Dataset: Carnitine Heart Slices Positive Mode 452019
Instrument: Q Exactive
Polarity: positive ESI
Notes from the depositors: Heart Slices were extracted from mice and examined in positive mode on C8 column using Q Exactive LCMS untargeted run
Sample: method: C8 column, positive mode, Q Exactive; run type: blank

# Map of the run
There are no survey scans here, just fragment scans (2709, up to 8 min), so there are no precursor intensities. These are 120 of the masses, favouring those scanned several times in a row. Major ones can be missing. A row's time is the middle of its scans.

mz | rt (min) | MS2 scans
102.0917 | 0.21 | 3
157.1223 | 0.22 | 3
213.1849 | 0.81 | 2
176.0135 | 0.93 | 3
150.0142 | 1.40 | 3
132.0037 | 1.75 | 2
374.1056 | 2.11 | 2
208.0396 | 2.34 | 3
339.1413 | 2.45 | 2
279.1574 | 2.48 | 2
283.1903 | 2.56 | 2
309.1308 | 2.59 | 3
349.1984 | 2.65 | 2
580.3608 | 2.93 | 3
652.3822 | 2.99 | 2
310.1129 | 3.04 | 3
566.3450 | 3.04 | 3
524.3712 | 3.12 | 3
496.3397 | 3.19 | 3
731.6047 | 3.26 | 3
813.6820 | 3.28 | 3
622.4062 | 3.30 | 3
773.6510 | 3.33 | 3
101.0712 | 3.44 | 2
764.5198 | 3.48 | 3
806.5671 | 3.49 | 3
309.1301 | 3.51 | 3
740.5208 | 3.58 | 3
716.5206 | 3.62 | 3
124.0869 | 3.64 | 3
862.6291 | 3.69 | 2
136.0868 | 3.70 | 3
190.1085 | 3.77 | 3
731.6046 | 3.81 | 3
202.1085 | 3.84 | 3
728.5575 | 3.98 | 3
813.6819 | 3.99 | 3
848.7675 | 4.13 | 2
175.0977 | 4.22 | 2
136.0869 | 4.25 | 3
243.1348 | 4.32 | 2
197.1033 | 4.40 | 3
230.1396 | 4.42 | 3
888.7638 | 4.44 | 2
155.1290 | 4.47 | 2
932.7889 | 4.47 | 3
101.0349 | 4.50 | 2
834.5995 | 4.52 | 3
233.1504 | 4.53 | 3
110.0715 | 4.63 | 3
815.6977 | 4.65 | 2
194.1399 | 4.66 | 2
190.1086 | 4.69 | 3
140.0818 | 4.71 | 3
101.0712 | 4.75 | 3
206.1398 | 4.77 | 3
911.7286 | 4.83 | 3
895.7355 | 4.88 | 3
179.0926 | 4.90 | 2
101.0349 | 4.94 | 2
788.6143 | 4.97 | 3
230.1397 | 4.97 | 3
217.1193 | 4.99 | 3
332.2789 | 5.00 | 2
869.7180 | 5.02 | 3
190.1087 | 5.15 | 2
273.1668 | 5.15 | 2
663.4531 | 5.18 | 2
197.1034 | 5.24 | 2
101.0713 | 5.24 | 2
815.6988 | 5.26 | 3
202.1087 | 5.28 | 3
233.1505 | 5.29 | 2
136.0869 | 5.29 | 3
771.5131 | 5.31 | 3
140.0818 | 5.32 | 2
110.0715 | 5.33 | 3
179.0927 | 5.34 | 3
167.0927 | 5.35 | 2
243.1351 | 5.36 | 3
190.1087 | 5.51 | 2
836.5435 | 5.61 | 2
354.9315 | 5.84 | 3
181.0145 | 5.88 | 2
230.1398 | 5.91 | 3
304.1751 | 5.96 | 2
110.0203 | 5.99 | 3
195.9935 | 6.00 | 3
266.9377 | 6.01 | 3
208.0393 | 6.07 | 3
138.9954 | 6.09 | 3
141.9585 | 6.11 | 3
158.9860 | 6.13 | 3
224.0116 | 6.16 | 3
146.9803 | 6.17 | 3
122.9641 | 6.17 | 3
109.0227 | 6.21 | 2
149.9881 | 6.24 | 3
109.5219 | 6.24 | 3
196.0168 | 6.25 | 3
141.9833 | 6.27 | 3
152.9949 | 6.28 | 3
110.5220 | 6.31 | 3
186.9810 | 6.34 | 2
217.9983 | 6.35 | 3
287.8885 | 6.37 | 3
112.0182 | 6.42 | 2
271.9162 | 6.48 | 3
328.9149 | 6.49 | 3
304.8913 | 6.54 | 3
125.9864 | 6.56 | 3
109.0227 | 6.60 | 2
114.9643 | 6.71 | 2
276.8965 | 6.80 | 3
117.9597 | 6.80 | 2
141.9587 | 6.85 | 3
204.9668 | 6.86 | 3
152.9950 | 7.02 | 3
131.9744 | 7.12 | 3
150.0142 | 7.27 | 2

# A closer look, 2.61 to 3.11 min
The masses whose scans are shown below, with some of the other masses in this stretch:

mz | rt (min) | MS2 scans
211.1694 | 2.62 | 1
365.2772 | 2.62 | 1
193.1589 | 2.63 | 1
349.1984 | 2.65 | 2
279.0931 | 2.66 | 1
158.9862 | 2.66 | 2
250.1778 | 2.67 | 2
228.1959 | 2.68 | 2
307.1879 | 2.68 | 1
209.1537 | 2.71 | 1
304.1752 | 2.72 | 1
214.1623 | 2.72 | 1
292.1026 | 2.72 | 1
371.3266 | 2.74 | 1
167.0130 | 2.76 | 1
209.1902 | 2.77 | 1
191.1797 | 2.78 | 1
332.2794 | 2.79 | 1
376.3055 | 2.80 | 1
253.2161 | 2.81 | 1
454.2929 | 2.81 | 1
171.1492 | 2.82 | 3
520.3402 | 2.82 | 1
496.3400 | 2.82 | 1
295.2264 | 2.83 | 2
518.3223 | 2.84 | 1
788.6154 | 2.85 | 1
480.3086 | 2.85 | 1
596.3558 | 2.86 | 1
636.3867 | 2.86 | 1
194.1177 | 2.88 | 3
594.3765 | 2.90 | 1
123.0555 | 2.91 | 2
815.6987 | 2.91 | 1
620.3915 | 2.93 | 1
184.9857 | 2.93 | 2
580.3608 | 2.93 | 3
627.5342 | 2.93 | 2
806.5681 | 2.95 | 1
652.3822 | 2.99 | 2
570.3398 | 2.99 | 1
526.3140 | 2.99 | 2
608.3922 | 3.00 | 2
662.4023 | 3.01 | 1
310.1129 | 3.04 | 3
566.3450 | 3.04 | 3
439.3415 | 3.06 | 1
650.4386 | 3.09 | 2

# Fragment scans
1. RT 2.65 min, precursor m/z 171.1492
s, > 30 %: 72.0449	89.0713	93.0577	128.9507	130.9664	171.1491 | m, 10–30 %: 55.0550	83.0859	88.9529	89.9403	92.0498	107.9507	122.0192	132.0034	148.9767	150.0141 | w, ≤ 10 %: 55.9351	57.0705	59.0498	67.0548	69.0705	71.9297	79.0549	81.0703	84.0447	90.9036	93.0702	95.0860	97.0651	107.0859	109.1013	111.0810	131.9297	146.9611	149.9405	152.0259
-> C9H19N2O+; most likely C9H18N2O as [M+H]+. No structure assigned. (p = 0.94).
Peak formulas, by exact mass:
  55.0550 = C4H7+
  57.0705 = C4H9+
  59.0498 = C3H7O+
  67.0548 = C5H7+
  69.0705 = C5H9+
  72.0449 = C3H6NO+
  79.0549 = C6H7+
  81.0703 = C6H9+
  83.0859 = C6H11+
  84.0447 = C4H6NO+
  89.0713 = C3H9N2O+
  92.0498 = C6H6N+
  93.0577 = C6H7N+•
  93.0702 = C7H9+
  95.0860 = C7H11+
  97.0651 = C6H9O+
  107.0859 = C8H11+
  109.1013 = C8H13+
  111.0810 = C7H11O+
  171.1491 = C9H19N2O+ precursor

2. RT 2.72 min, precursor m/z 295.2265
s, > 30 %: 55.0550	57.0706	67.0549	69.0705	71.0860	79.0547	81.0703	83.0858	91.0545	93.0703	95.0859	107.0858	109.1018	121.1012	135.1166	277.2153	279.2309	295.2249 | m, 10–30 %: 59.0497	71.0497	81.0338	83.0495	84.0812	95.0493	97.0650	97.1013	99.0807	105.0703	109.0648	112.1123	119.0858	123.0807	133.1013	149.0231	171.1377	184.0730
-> By mass alone: 135.1166 C10H15+, 133.1013 C10H13+, 121.1012 C9H13+, 119.0858 C9H11+, 109.1018 C8H13+, 107.0858 C8H11+, 105.0703 C8H9+, 99.0807 C6H11O+, 97.1013 C7H13+, 97.0650 C6H9O+, 95.0859 C7H11+, 95.0493 C6H7O+, 93.0703 C7H9+, 91.0545 C7H7+, 84.0812 C5H10N+, 83.0858 C6H11+, 83.0495 C5H7O+, 81.0703 C6H9+, 81.0338 C5H5O+, 79.0547 C6H7+, 71.0860 C5H11+, 71.0497 C4H7O+, 69.0705 C5H9+, 67.0549 C5H7+, 59.0497 C3H7O+, 57.0706 C4H9+, 55.0550 C4H7+. Commonly read as 91.0545 (benzyl or tropylium), 84.0812 (lysine or pipecolate immonium), though other structures fit. No confident formula. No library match.

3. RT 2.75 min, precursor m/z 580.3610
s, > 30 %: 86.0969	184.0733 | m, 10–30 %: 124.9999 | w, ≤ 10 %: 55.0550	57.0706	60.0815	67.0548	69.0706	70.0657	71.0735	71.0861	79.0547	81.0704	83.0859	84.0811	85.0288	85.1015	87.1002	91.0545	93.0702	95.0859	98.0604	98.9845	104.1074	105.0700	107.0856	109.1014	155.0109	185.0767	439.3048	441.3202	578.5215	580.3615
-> C28H55NO9P+; most likely C28H54NO9P as [M+H]+. No structure assigned. (p = 0.80). Class: Glycerophospholipids.
Peak formulas, by exact mass:
  60.0815 = C3H10N+
  67.0548 = C5H7+
  81.0704 = C6H9+
  86.0969 = C5H12N+
  98.9845 = H4O4P+
  124.9999 = C2H6O4P+
  184.0733 = C5H15NO4P+
  580.3615 = C28H55NO9P+ precursor

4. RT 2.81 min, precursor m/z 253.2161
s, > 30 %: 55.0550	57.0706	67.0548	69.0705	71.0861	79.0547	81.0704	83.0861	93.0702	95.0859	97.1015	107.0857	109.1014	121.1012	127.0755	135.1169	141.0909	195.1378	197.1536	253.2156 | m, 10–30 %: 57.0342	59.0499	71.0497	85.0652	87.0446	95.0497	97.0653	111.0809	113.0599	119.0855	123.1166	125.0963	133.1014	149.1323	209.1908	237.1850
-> The ion is C16H29O2+. (p = 1.00).
Peak formulas, by exact mass:
  55.0550 = C4H7+
  57.0342 = C3H5O+
  57.0706 = C4H9+
  59.0499 = C3H7O+
  67.0548 = C5H7+
  69.0705 = C5H9+
  71.0497 = C4H7O+
  71.0861 = C5H11+
  79.0547 = C6H7+
  81.0704 = C6H9+
  83.0861 = C6H11+
  85.0652 = C5H9O+
  87.0446 = C4H7O2+
  93.0702 = C7H9+
  95.0497 = C6H7O+
  95.0859 = C7H11+
  97.0653 = C6H9O+
  97.1015 = C7H13+
  107.0857 = C8H11+
  109.1014 = C8H13+
  111.0809 = C7H11O+
  113.0599 = C6H9O2+
  119.0855 = C9H11+
  121.1012 = C9H13+
  123.1166 = C9H15+
  125.0963 = C8H13O+
  127.0755 = C7H11O2+
  133.1014 = C10H13+
  135.1169 = C10H15+
  141.0909 = C8H13O2+
  149.1323 = C11H17+
  195.1378 = C12H19O2+
  197.1536 = C12H21O2+
  209.1908 = C14H25O+
  237.1850 = C15H25O2+
  253.2156 = C16H29O2+ precursor

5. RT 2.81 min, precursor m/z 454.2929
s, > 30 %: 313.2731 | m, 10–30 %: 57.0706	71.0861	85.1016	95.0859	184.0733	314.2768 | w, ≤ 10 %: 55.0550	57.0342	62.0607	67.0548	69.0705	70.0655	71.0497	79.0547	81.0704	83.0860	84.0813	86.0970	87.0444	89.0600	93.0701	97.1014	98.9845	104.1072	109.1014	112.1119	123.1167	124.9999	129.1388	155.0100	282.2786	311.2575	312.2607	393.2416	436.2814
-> The ion is C21H45NO7P+. (p = 1.00). Class: Glycerophospholipids.
Peak formulas, by exact mass:
  55.0550 = C4H7+
  57.0342 = C3H5O+
  57.0706 = C4H9+
  62.0607 = C2H8NO+
  67.0548 = C5H7+
  69.0705 = C5H9+
  71.0861 = C5H11+
  81.0704 = C6H9+
  83.0860 = C6H11+
  85.1016 = C6H13+
  86.0970 = C5H12N+
  95.0859 = C7H11+
  109.1014 = C8H13+
  184.0733 = C5H15NO4P+
  282.2786 = C18H36NO+
  313.2731 = C19H37O3+

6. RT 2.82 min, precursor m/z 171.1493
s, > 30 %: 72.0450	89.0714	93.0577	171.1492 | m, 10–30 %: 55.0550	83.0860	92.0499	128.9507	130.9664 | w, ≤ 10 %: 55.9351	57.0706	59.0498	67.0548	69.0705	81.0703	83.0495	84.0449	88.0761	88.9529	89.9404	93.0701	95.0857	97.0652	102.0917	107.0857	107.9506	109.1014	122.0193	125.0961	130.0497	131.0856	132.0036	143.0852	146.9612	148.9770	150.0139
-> C9H19N2O+; most likely C9H18N2O as [M+H]+. No structure assigned. (p = 0.85).
Peak formulas, by exact mass:
  55.0550 = C4H7+
  57.0706 = C4H9+
  67.0548 = C5H7+
  69.0705 = C5H9+
  72.0450 = C3H6NO+
  81.0703 = C6H9+
  83.0860 = C6H11+
  84.0449 = C4H6NO+
  88.0761 = C4H10NO+
  89.0714 = C3H9N2O+
  92.0499 = C6H6N+
  93.0577 = C6H7N+•
  93.0701 = C7H9+
  95.0857 = C7H11+
  102.0917 = C5H12NO+
  109.1014 = C8H13+
  171.1492 = C9H19N2O+ precursor
Ranked candidates for C9H18N2O [M+H]+:
  3-Cyclohexyl-1,1-dimethylurea, CN(C)C(=O)NC1CCCCC1: 0.34
  none of these: 0.66

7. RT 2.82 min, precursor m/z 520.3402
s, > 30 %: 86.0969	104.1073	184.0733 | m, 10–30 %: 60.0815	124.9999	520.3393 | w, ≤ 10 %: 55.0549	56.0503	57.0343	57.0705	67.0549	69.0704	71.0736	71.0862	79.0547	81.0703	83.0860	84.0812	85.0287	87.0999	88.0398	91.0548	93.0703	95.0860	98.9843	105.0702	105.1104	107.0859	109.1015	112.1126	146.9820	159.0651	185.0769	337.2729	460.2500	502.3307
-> Level 3: LPC 18:2 | C26H50NO7P | [M+H]+.
Peak formulas, by exact mass:
  60.0815 = C3H10N+
  67.0549 = C5H7+
  81.0703 = C6H9+
  86.0969 = C5H12N+
  95.0860 = C7H11+
  98.9843 = H4O4P+
  104.1073 = C5H14NO+
  124.9999 = C2H6O4P+
  184.0733 = C5H15NO4P+
  502.3307 = C26H49NO6P+
  520.3393 = C26H51NO7P+ precursor

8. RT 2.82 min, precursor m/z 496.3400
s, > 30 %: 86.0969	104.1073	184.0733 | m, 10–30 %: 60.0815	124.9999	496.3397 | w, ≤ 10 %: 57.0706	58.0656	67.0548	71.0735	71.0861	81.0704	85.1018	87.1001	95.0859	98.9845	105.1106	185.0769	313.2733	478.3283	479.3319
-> Level 3: LPC 16:0 | C24H50NO7P | [M+H]+.
Peak formulas, by exact mass:
  57.0706 = C4H9+
  60.0815 = C3H10N+
  86.0969 = C5H12N+
  104.1073 = C5H14NO+
  124.9999 = C2H6O4P+
  184.0733 = C5H15NO4P+
  478.3283 = C24H49NO6P+
  496.3397 = C24H51NO7P+ precursor

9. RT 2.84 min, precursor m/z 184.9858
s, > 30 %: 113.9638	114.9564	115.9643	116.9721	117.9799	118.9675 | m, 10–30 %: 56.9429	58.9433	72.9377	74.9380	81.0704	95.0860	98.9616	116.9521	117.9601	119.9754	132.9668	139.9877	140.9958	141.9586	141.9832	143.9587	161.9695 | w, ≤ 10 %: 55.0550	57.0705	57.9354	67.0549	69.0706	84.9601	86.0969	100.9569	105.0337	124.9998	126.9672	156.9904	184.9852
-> Likely inorganic or metal-containing ion. (p = 0.80)

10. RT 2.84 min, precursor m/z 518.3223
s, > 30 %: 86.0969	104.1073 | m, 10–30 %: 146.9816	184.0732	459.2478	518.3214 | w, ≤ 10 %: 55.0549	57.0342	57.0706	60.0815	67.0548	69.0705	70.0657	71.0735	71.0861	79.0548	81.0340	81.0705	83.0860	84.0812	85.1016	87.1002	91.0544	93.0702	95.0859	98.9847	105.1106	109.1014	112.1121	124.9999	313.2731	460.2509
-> Comes out with scan 8, and the two masses fit one molecule, C24H50NO7P, as [M+H]+ there and [M+Na]+ here. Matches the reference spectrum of LPC 16:0: C24H50NO7P, ion [M+Na]+. Belongs to lysophosphatidylcholine.
Peak formulas, by exact mass:
  57.0342 = C3H5O+
  57.0706 = C4H9+
  60.0815 = C3H10N+
  67.0548 = C5H7+
  69.0705 = C5H9+
  71.0861 = C5H11+
  79.0548 = C6H7+
  81.0705 = C6H9+
  83.0860 = C6H11+
  85.1016 = C6H13+
  86.0969 = C5H12N+
  93.0702 = C7H9+
  95.0859 = C7H11+
  104.1073 = C5H14NO+
  109.1014 = C8H13+
  146.9816 = C2H5NaO4P+
  313.2731 = C19H37O3+
  459.2478 = C21H41NaO7P+
  518.3214 = C24H50NNaO7P+ precursor

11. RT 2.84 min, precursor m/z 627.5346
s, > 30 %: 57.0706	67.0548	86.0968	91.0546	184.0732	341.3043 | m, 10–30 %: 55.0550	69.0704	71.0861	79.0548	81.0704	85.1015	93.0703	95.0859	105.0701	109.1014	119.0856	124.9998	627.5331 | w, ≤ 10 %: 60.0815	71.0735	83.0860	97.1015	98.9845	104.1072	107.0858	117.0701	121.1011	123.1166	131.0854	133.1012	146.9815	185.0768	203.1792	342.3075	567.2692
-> By mass alone: 133.1012 C10H13+, 131.0854 C10H11+, 119.0856 C9H11+, 117.0701 C9H9+, 109.1014 C8H13+, 107.0858 C8H11+, 105.0701 C8H9+, 97.1015 C7H13+, 95.0859 C7H11+, 93.0703 C7H9+, 91.0546 C7H7+, 86.0968 C5H12N+, 85.1015 C6H13+, 83.0860 C6H11+, 81.0704 C6H9+, 79.0548 C6H7+, 71.0861 C5H11+, 69.0704 C5H9+, 67.0548 C5H7+, 60.0815 C3H10N+, 57.0706 C4H9+, 55.0550 C4H7+. Commonly read as 91.0546 (benzyl or tropylium), though other structures fit. No confident formula. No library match.

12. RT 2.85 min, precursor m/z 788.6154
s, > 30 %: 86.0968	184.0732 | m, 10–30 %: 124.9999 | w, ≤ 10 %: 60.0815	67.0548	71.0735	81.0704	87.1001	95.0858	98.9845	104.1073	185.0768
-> [M+H]+ of PC 36:1, C44H86NO8P (rule-based lipid annotation). Sum composition; the individual chains are not resolved.
Peak formulas, by exact mass:
  60.0815 = C3H10N+
  86.0968 = C5H12N+
  124.9999 = C2H6O4P+
  184.0732 = C5H15NO4P+

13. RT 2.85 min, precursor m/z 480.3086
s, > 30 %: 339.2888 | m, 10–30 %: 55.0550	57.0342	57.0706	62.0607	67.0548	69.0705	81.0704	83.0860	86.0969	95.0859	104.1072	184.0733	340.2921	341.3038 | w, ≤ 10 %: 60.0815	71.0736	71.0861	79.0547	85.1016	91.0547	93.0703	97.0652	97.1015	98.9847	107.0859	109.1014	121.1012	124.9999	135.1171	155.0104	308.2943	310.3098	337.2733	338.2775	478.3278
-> The ion is C23H47NO7P+. (p = 0.98). Class: Glycerophospholipids.
Peak formulas, by exact mass:
  55.0550 = C4H7+
  57.0342 = C3H5O+
  57.0706 = C4H9+
  62.0607 = C2H8NO+
  67.0548 = C5H7+
  69.0705 = C5H9+
  71.0861 = C5H11+
  79.0547 = C6H7+
  81.0704 = C6H9+
  83.0860 = C6H11+
  85.1016 = C6H13+
  86.0969 = C5H12N+
  93.0703 = C7H9+
  95.0859 = C7H11+
  97.1015 = C7H13+
  98.9847 = H4O4P+
  104.1072 = C5H14NO+
  107.0859 = C8H11+
  109.1014 = C8H13+
  121.1012 = C9H13+
  124.9999 = C2H6O4P+
  135.1171 = C10H15+
  184.0733 = C5H15NO4P+
  308.2943 = C20H38NO+
  337.2733 = C21H37O3+
  339.2888 = C21H39O3+

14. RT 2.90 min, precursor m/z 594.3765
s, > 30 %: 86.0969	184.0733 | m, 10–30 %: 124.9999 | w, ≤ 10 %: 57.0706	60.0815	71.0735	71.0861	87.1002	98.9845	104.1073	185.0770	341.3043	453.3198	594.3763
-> Probably PC 21:1;O, C29H57NO9P, as [M]+. (p = 0.85).
Peak formulas, by exact mass:
  60.0815 = C3H10N+
  86.0969 = C5H12N+
  124.9999 = C2H6O4P+
  184.0733 = C5H15NO4P+
  594.3763 = C29H57NO9P+ precursor

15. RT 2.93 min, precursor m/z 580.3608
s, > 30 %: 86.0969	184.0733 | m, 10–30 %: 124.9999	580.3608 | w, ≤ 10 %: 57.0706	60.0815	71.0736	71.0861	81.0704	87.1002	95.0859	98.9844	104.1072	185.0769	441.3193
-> C28H55NO9P+; most likely C28H54NO9P as [M+H]+. No structure assigned. (p = 0.80). Class: Glycerophospholipids.
Peak formulas, by exact mass:
  60.0815 = C3H10N+
  86.0969 = C5H12N+
  124.9999 = C2H6O4P+
  184.0733 = C5H15NO4P+
  580.3608 = C28H55NO9P+ precursor

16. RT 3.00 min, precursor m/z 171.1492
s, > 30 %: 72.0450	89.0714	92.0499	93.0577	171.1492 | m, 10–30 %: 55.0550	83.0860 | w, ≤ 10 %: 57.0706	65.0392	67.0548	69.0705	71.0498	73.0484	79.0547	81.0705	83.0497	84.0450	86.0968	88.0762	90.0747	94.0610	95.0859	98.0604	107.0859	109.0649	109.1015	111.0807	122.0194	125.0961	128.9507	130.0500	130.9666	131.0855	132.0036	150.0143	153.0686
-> C9H19N2O+; most likely C9H18N2O as [M+H]+. No structure assigned. (p = 0.88).
Peak formulas, by exact mass:
  55.0550 = C4H7+
  67.0548 = C5H7+
  69.0705 = C5H9+
  71.0498 = C4H7O+
  72.0450 = C3H6NO+
  79.0547 = C6H7+
  81.0705 = C6H9+
  83.0860 = C6H11+
  84.0450 = C4H6NO+
  89.0714 = C3H9N2O+
  92.0499 = C6H6N+
  93.0577 = C6H7N+•
  95.0859 = C7H11+
  107.0859 = C8H11+
  109.1015 = C8H13+
  171.1492 = C9H19N2O+ precursor
Ranked candidates for C9H18N2O [M+H]+:
  3-Cyclohexyl-1,1-dimethylurea, CN(C)C(=O)NC1CCCCC1: 0.35
  none of these: 0.65

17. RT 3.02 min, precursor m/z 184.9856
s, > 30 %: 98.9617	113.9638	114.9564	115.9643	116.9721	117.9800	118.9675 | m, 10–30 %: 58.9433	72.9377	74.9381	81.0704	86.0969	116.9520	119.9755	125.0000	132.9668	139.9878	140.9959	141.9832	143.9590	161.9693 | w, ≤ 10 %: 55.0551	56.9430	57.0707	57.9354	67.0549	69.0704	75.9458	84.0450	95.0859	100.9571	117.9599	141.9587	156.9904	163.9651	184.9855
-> Likely inorganic or metal-containing ion. (p = 0.80)

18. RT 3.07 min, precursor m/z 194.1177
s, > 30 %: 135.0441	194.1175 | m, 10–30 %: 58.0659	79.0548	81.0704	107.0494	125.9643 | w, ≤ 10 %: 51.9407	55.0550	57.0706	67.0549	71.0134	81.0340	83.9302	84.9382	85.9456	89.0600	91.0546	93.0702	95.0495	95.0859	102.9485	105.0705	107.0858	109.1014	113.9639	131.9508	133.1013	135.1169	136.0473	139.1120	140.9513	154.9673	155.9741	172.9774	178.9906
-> C11H16NO2+; most likely C11H15NO2 as [M+H]+. No structure assigned. (p = 0.81).
Peak formulas, by exact mass:
  55.0550 = C4H7+
  57.0706 = C4H9+
  58.0659 = C3H8N+
  67.0549 = C5H7+
  71.0134 = C3H3O2+
  79.0548 = C6H7+
  81.0340 = C5H5O+
  81.0704 = C6H9+
  91.0546 = C7H7+
  93.0702 = C7H9+
  95.0495 = C6H7O+
  95.0859 = C7H11+
  105.0705 = C8H9+
  107.0494 = C7H7O+
  107.0858 = C8H11+
  109.1014 = C8H13+
  133.1013 = C10H13+
  135.0441 = C8H7O2+
  135.1169 = C10H15+
  139.1120 = C9H15O+
  194.1175 = C11H16NO2+ precursor

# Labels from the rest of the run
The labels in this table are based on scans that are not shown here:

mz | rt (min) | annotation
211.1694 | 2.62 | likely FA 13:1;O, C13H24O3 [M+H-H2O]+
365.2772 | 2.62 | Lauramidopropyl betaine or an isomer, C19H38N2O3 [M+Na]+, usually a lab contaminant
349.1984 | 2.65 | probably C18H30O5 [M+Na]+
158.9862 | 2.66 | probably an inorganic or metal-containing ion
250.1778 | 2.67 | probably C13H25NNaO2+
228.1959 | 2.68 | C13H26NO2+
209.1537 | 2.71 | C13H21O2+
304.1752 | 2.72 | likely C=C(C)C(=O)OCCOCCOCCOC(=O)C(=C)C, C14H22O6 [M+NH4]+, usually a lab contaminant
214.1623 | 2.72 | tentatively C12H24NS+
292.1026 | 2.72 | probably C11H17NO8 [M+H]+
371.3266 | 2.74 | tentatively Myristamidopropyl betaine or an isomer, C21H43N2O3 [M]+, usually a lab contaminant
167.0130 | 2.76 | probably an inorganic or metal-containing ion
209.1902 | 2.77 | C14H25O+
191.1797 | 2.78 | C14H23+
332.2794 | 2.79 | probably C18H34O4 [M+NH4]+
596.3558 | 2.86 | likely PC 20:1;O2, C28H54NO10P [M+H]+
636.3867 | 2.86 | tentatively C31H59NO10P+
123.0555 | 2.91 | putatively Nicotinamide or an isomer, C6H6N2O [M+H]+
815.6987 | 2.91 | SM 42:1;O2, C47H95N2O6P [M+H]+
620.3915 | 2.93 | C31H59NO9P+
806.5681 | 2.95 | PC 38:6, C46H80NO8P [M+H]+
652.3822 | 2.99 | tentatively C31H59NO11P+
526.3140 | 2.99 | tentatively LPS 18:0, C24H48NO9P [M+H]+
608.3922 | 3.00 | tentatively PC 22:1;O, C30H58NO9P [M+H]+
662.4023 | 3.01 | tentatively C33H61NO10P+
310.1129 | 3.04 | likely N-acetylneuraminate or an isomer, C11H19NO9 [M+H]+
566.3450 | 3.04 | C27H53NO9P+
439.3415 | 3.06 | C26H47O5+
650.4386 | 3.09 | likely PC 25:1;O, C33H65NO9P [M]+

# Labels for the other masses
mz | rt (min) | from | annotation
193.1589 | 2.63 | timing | probably [M+H-2H2O]+ of the molecule that gives 211.1694 (likely FA 13:1;O)
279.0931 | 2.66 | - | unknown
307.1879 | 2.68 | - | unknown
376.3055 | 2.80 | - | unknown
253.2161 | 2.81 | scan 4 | C16H29O2+
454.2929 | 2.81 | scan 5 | C21H45NO7P+
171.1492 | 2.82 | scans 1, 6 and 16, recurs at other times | probably C9H18N2O [M+H]+ (perhaps background, or a peak's tail)
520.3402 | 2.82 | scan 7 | LPC 18:2, C26H50NO7P [M+H]+
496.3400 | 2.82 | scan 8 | LPC 16:0, C24H50NO7P [M+H]+
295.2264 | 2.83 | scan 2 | unknown
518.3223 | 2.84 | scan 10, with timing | probably [M+Na]+ of the molecule that gives 496.3400 (LPC 16:0)
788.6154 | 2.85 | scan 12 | PC 36:1, C44H86NO8P [M+H]+
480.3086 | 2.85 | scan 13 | C23H47NO7P+
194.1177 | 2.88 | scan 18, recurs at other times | probably C11H15NO2 [M+H]+ (perhaps background, or a peak's tail)
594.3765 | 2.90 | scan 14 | likely PC 21:1;O, C29H57NO9P [M]+
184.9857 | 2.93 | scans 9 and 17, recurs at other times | probably an inorganic or metal-containing ion (perhaps background, or a peak's tail)
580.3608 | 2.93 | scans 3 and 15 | probably C28H54NO9P [M+H]+
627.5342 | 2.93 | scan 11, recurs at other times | unknown (perhaps background, or a peak's tail)
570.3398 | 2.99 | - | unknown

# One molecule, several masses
- At 2.62 min, 2 masses probably come from one molecule, likely FA 13:1;O (C13H24O3): 211.1694 [M+H-H2O]+ and 193.1589 [M+H-2H2O]+.
- At 2.82 min, 2 masses probably come from one molecule, LPC 16:0 (C24H50NO7P): 496.3400 [M+H]+ and 518.3223 [M+Na]+.